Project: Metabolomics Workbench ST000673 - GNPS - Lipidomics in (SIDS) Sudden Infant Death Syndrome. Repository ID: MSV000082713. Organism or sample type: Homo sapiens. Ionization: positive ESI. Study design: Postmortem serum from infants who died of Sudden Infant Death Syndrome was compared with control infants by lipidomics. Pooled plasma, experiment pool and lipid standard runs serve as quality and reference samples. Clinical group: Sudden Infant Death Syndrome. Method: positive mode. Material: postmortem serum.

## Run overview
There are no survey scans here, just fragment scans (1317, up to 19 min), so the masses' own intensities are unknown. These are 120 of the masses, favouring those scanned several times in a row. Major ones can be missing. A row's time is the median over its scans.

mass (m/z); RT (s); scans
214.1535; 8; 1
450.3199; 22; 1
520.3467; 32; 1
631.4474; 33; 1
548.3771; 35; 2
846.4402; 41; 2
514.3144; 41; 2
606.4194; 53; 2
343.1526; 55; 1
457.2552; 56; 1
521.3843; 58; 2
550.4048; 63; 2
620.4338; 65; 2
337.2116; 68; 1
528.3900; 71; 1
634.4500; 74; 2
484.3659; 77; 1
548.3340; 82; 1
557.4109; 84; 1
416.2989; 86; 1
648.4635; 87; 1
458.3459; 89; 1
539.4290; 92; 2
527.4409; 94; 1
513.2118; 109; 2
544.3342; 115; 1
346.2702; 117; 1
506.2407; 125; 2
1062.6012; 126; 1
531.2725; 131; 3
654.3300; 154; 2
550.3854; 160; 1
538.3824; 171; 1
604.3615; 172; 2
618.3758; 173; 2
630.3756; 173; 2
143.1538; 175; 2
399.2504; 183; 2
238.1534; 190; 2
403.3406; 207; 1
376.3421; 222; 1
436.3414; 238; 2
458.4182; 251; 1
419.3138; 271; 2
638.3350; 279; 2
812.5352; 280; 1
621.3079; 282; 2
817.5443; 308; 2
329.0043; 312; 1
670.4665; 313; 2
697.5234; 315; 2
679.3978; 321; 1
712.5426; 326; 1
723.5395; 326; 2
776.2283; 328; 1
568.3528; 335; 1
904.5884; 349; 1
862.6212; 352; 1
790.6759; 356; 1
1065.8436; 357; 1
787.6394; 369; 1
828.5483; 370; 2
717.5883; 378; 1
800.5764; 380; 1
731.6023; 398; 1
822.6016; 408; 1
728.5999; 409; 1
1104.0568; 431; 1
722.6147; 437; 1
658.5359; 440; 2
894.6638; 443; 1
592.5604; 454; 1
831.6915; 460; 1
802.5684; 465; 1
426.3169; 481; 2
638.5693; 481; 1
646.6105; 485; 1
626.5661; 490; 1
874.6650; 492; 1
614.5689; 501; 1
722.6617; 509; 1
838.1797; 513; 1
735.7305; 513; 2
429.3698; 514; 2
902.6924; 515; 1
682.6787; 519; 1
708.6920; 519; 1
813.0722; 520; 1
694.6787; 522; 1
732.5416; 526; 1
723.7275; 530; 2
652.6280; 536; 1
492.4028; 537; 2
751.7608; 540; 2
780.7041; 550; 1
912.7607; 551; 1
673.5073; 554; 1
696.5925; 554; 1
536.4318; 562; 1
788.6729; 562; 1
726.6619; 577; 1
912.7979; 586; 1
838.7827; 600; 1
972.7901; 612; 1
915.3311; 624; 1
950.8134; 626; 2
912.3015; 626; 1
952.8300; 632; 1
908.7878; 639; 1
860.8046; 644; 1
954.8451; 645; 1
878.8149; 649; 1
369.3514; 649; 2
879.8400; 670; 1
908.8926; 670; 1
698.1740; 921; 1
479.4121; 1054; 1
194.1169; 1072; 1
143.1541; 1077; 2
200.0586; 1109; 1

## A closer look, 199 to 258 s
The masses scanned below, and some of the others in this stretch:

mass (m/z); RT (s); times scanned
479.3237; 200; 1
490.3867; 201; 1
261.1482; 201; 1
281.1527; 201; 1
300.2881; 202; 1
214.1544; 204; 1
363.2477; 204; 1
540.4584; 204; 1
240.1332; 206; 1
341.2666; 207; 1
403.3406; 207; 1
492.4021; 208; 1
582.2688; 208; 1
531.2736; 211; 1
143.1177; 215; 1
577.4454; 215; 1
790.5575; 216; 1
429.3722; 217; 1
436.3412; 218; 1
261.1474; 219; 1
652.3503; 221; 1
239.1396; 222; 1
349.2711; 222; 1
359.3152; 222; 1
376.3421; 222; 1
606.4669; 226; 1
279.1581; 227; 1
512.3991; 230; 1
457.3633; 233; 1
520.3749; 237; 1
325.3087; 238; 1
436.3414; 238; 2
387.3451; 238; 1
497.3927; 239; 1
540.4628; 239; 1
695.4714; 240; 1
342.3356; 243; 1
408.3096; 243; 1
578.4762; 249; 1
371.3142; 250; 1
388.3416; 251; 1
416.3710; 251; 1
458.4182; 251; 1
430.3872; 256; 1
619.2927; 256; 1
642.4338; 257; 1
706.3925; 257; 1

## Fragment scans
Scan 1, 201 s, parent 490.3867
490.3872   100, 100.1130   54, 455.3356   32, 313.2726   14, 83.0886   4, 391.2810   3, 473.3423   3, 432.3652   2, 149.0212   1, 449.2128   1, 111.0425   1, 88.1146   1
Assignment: C30H52NO4+; most likely C30H51NO4 as [M+H]+. No structure assigned. Likely class: Steroids and steroid derivatives.
Assigned peaks: 100.1130 C6H14N+; 313.2726 C19H37O3+; 391.2810 C24H39O4+; 490.3872 C30H52NO4+ precursor

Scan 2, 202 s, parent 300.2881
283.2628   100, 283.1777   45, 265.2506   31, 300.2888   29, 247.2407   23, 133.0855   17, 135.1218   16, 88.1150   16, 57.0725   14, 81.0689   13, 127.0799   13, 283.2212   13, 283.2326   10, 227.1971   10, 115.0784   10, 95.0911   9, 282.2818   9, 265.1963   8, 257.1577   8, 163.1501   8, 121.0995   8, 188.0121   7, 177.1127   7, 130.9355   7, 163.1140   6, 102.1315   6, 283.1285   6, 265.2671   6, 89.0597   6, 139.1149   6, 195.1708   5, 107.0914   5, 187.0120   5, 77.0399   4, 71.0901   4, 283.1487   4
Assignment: Likely the lipid FA 18:1 (C18H34O2, [M+NH4]+). A better scan would help confirm this.
Assigned peaks: 81.0689 C6H9+; 247.2407 C18H31+; 265.2506 C18H33O+; 283.2628 C18H35O2+; 300.2888 C18H38NO2+ precursor

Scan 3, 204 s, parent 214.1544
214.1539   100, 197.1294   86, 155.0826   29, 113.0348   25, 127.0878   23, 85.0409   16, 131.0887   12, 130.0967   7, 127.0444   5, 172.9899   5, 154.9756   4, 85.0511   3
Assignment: Ion formula probably C10H20N3O2+. This ion alone may not settle the call.
Assigned peaks: 113.0348 C4H5N2O2+; 130.0967 C5H12N3O+; 197.1294 C10H17N2O2+; 214.1539 C10H20N3O2+ precursor

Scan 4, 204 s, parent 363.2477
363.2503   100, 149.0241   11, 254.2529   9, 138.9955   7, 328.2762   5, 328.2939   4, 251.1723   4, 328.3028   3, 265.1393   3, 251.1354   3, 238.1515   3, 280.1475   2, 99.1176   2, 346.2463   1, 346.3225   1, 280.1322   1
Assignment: Ion formula probably C20H36NaO4+. This ion alone may not settle the call.

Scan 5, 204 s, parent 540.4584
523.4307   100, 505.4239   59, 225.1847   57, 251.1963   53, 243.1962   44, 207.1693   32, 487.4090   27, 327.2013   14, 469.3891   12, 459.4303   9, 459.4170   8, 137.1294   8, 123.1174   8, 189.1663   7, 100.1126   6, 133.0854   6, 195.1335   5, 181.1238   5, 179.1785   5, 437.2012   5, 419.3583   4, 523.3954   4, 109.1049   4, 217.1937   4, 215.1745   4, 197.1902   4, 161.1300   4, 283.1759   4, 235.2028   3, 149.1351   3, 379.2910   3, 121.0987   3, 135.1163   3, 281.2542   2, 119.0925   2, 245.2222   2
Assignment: Mass differences fit NH3 to 523.4307, H2O + NH3 to 505.4239. By mass alone: 123.1174 C9H15+, 100.1126 C6H14N+.

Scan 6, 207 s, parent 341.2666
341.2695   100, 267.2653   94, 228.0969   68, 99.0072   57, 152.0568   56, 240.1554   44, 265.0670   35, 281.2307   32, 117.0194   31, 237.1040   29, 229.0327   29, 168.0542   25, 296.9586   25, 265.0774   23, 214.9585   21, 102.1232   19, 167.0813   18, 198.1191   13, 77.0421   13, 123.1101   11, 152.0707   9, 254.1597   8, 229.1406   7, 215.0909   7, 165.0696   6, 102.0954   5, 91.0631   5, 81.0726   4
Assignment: Ion formula probably C20H37O4+.

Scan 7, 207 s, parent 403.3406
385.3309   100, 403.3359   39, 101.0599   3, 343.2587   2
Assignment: C23H47O5+; most likely C23H46O5 as [M+H]+. No structure assigned. Likely class: Fatty Acyls. A better scan would help confirm this.
Assigned peaks: 385.3309 C23H45O4+
Ranked candidates for C23H46O5 [M+H]+: [3-hydroxy-2,2-bis(hydroxymethyl)propyl] octadecanoate, CCCCCCCCCCCCCCCCCC(=O)OCC(CO)(CO)CO 18%; CC(CCC(C(=O)OCC(CO)(CO)CO)C(C)CC(C)(C)C)CC(C)(C)C 5%; other 77%

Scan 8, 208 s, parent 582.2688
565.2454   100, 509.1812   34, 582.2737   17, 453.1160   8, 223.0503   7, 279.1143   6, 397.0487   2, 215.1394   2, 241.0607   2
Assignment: Ion formula probably C29H46NO7P2+.
Assigned peaks: 279.1143 C15H20O3P+; 509.1812 C25H35O7P2+; 565.2454 C29H43O7P2+; 582.2737 C29H46NO7P2+ precursor

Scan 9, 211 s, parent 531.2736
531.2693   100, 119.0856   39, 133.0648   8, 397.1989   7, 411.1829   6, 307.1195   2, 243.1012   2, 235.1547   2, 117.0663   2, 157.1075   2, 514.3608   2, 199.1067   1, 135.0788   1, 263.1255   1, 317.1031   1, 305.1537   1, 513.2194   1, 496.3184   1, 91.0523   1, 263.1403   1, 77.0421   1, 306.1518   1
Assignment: Ion formula probably C33H39O6+. This ion alone may not settle the call.
Assigned peaks: 119.0856 C9H11+; 133.0648 C9H9O+; 235.1547 C11H23O5+; 243.1012 C15H15O3+; 307.1195 C16H19O6+; 397.1989 C24H29O5+; 411.1829 C24H27O6+; 531.2693 C33H39O6+ precursor

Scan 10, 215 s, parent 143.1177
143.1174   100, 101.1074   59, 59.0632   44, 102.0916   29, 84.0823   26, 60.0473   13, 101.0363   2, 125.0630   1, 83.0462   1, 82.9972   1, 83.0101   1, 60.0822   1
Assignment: Ion formula probably C7H15N2O+. This ion alone may not settle the call.
Assigned peaks: 101.1074 C5H13N2+; 102.0916 C5H12NO+; 143.1174 C7H15N2O+ precursor

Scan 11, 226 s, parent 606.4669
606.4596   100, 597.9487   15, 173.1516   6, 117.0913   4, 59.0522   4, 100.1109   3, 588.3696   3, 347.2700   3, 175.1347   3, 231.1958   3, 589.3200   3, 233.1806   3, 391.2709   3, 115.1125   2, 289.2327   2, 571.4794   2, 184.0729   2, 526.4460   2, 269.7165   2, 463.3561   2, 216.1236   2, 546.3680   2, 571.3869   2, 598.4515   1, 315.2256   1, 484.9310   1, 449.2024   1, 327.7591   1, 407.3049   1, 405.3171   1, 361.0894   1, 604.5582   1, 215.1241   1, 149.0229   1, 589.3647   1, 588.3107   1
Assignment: By mass alone: 115.1125 C7H15O+, 100.1109 C6H14N+.

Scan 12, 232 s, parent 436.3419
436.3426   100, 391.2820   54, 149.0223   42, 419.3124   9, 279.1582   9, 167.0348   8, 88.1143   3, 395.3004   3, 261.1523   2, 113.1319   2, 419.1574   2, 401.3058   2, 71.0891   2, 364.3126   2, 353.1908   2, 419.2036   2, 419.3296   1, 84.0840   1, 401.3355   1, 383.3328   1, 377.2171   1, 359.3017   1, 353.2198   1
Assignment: C26H46NO4+; most likely C26H42O4 as [M+NH4]+. No structure assigned. Likely class: Benzene and substituted derivatives.
Assigned peaks: 113.1319 C8H17+; 149.0223 C8H5O3+; 167.0348 C8H7O4+; 279.1582 C16H23O4+; 391.2820 C24H39O4+; 419.3124 C26H43O4+; 436.3426 C26H46NO4+ precursor

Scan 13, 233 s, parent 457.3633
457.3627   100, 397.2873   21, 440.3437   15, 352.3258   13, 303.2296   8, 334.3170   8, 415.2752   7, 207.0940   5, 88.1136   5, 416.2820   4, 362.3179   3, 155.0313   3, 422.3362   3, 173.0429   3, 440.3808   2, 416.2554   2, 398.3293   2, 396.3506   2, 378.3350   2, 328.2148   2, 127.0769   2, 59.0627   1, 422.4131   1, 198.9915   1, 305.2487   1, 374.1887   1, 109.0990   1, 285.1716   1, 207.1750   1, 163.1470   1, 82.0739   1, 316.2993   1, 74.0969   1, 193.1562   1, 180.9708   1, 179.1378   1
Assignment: Ion formula probably C28H50NaO3+. This ion alone may not settle the call.

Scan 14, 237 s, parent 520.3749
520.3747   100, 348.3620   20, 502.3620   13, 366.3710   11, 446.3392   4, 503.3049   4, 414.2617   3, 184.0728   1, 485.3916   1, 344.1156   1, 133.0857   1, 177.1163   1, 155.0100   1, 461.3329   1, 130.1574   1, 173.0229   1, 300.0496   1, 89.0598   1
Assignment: Likely the lipid LPC O-19:2 (C27H54NO6P, [M+H]+).
Assigned peaks: 184.0728 C5H15NO4P+; 348.3620 C24H46N+; 366.3710 C24H48NO+; 446.3392 C24H49NO4P+; 502.3620 C27H53NO5P+; 520.3747 C27H55NO6P+ precursor

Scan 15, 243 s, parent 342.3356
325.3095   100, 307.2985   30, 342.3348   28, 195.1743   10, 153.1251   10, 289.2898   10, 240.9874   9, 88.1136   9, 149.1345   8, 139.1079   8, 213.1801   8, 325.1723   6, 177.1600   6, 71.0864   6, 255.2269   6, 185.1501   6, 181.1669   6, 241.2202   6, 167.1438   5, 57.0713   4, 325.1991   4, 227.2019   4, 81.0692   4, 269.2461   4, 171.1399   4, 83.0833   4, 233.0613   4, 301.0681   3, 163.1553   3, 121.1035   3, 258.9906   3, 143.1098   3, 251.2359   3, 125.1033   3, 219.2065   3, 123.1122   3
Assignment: Composition C21H44NO2+; not identified further.
Assigned peaks: 71.0864 C5H11+; 167.1438 C11H19O+; 227.2019 C14H27O2+; 289.2898 C21H37+; 307.2985 C21H39O+; 325.3095 C21H41O2+; 342.3348 C21H44NO2+ precursor

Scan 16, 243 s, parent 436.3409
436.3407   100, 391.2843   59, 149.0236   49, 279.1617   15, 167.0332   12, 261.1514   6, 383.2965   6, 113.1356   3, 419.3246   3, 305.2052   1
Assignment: C26H46NO4+; most likely C26H42O4 as [M+NH4]+. No structure assigned. Likely class: Benzene and substituted derivatives.
Assigned peaks: 149.0236 C8H5O3+; 167.0332 C8H7O4+; 383.2965 C26H39O2+; 391.2843 C24H39O4+; 436.3407 C26H46NO4+ precursor

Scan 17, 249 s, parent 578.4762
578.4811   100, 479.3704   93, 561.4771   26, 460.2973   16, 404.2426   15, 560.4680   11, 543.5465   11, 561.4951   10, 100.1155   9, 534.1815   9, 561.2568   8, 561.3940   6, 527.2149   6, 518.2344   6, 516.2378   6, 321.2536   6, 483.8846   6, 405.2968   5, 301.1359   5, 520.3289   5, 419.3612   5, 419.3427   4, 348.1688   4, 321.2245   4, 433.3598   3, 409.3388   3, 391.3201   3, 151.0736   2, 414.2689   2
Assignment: Ion formula probably C35H64NO5+.
Assigned peaks: 405.2968 C25H41O4+; 479.3704 C29H51O5+; 560.4680 C35H62NO4+; 561.4771 C35H63NO4+•; 578.4811 C35H64NO5+ precursor

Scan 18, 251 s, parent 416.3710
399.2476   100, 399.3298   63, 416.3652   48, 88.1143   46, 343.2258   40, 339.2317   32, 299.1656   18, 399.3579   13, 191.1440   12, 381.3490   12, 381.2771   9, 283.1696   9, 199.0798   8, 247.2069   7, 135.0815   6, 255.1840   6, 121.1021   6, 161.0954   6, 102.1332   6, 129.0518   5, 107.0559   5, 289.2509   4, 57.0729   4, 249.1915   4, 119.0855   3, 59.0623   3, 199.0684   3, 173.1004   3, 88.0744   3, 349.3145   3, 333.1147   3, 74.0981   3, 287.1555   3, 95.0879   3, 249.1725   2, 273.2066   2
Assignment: By mass alone: 135.0815 C9H11O+, 121.1021 C9H13+.

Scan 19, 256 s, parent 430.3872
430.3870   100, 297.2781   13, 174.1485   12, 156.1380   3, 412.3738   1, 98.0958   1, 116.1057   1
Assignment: C25H52NO4+; most likely C25H51NO4 as [M+H]+. No structure assigned. Likely class: Fatty Acyls.
Assigned peaks: 98.0958 C6H12N+; 116.1057 C6H14NO+; 156.1380 C9H18NO+; 174.1485 C9H20NO2+; 297.2781 C19H37O2+; 430.3870 C25H52NO4+ precursor
Ranked candidates for C25H51NO4 [M+H]+: CCCCCCCCCCCCCCCC(=O)OC(C)CN(CC(C)O)CC(C)O (in silico) 17%; other 83%

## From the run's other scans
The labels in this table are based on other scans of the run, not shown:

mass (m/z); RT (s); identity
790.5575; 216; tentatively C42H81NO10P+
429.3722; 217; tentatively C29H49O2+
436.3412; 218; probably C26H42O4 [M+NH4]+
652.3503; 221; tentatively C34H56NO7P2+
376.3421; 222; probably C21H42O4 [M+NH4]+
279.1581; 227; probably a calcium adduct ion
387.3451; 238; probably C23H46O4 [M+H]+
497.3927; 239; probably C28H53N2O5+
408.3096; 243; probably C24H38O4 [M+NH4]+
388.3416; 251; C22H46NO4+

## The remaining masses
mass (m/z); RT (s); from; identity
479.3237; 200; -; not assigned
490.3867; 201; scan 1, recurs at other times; probably C30H51NO4 [M+H]+ (perhaps background, or a peak's tail)
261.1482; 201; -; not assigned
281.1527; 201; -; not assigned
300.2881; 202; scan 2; likely FA 18:1, C18H34O2 [M+NH4]+
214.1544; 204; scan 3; tentatively C10H20N3O2+
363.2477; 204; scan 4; tentatively C20H36NaO4+
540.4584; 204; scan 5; not assigned
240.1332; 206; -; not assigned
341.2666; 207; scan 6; tentatively C20H37O4+
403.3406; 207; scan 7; probably C23H46O5 [M+H]+
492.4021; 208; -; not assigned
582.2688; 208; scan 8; tentatively C29H46NO7P2+
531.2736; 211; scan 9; tentatively C33H39O6+
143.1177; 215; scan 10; tentatively C7H15N2O+
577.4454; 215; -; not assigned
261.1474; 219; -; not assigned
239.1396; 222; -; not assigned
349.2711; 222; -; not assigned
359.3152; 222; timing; probably [M+H]+ of the molecule that gives 376.3421 (C21H42O4)
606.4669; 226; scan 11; not assigned
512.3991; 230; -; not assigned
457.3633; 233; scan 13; tentatively C28H50NaO3+
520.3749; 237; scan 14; likely LPC O-19:2, C27H54NO6P [M+H]+
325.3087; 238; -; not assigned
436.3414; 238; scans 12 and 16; probably C26H42O4 [M+NH4]+
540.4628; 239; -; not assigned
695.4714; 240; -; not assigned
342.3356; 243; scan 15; C21H44NO2+
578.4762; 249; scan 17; tentatively C35H64NO5+
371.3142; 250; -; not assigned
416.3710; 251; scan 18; not assigned
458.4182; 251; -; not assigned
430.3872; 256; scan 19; probably C25H51NO4 [M+H]+
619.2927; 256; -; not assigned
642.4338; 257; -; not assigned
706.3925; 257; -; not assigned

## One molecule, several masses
- At 222 s, 2 masses probably come from one molecule, C21H42O4: 376.3421 [M+NH4]+ and 359.3152 [M+H]+.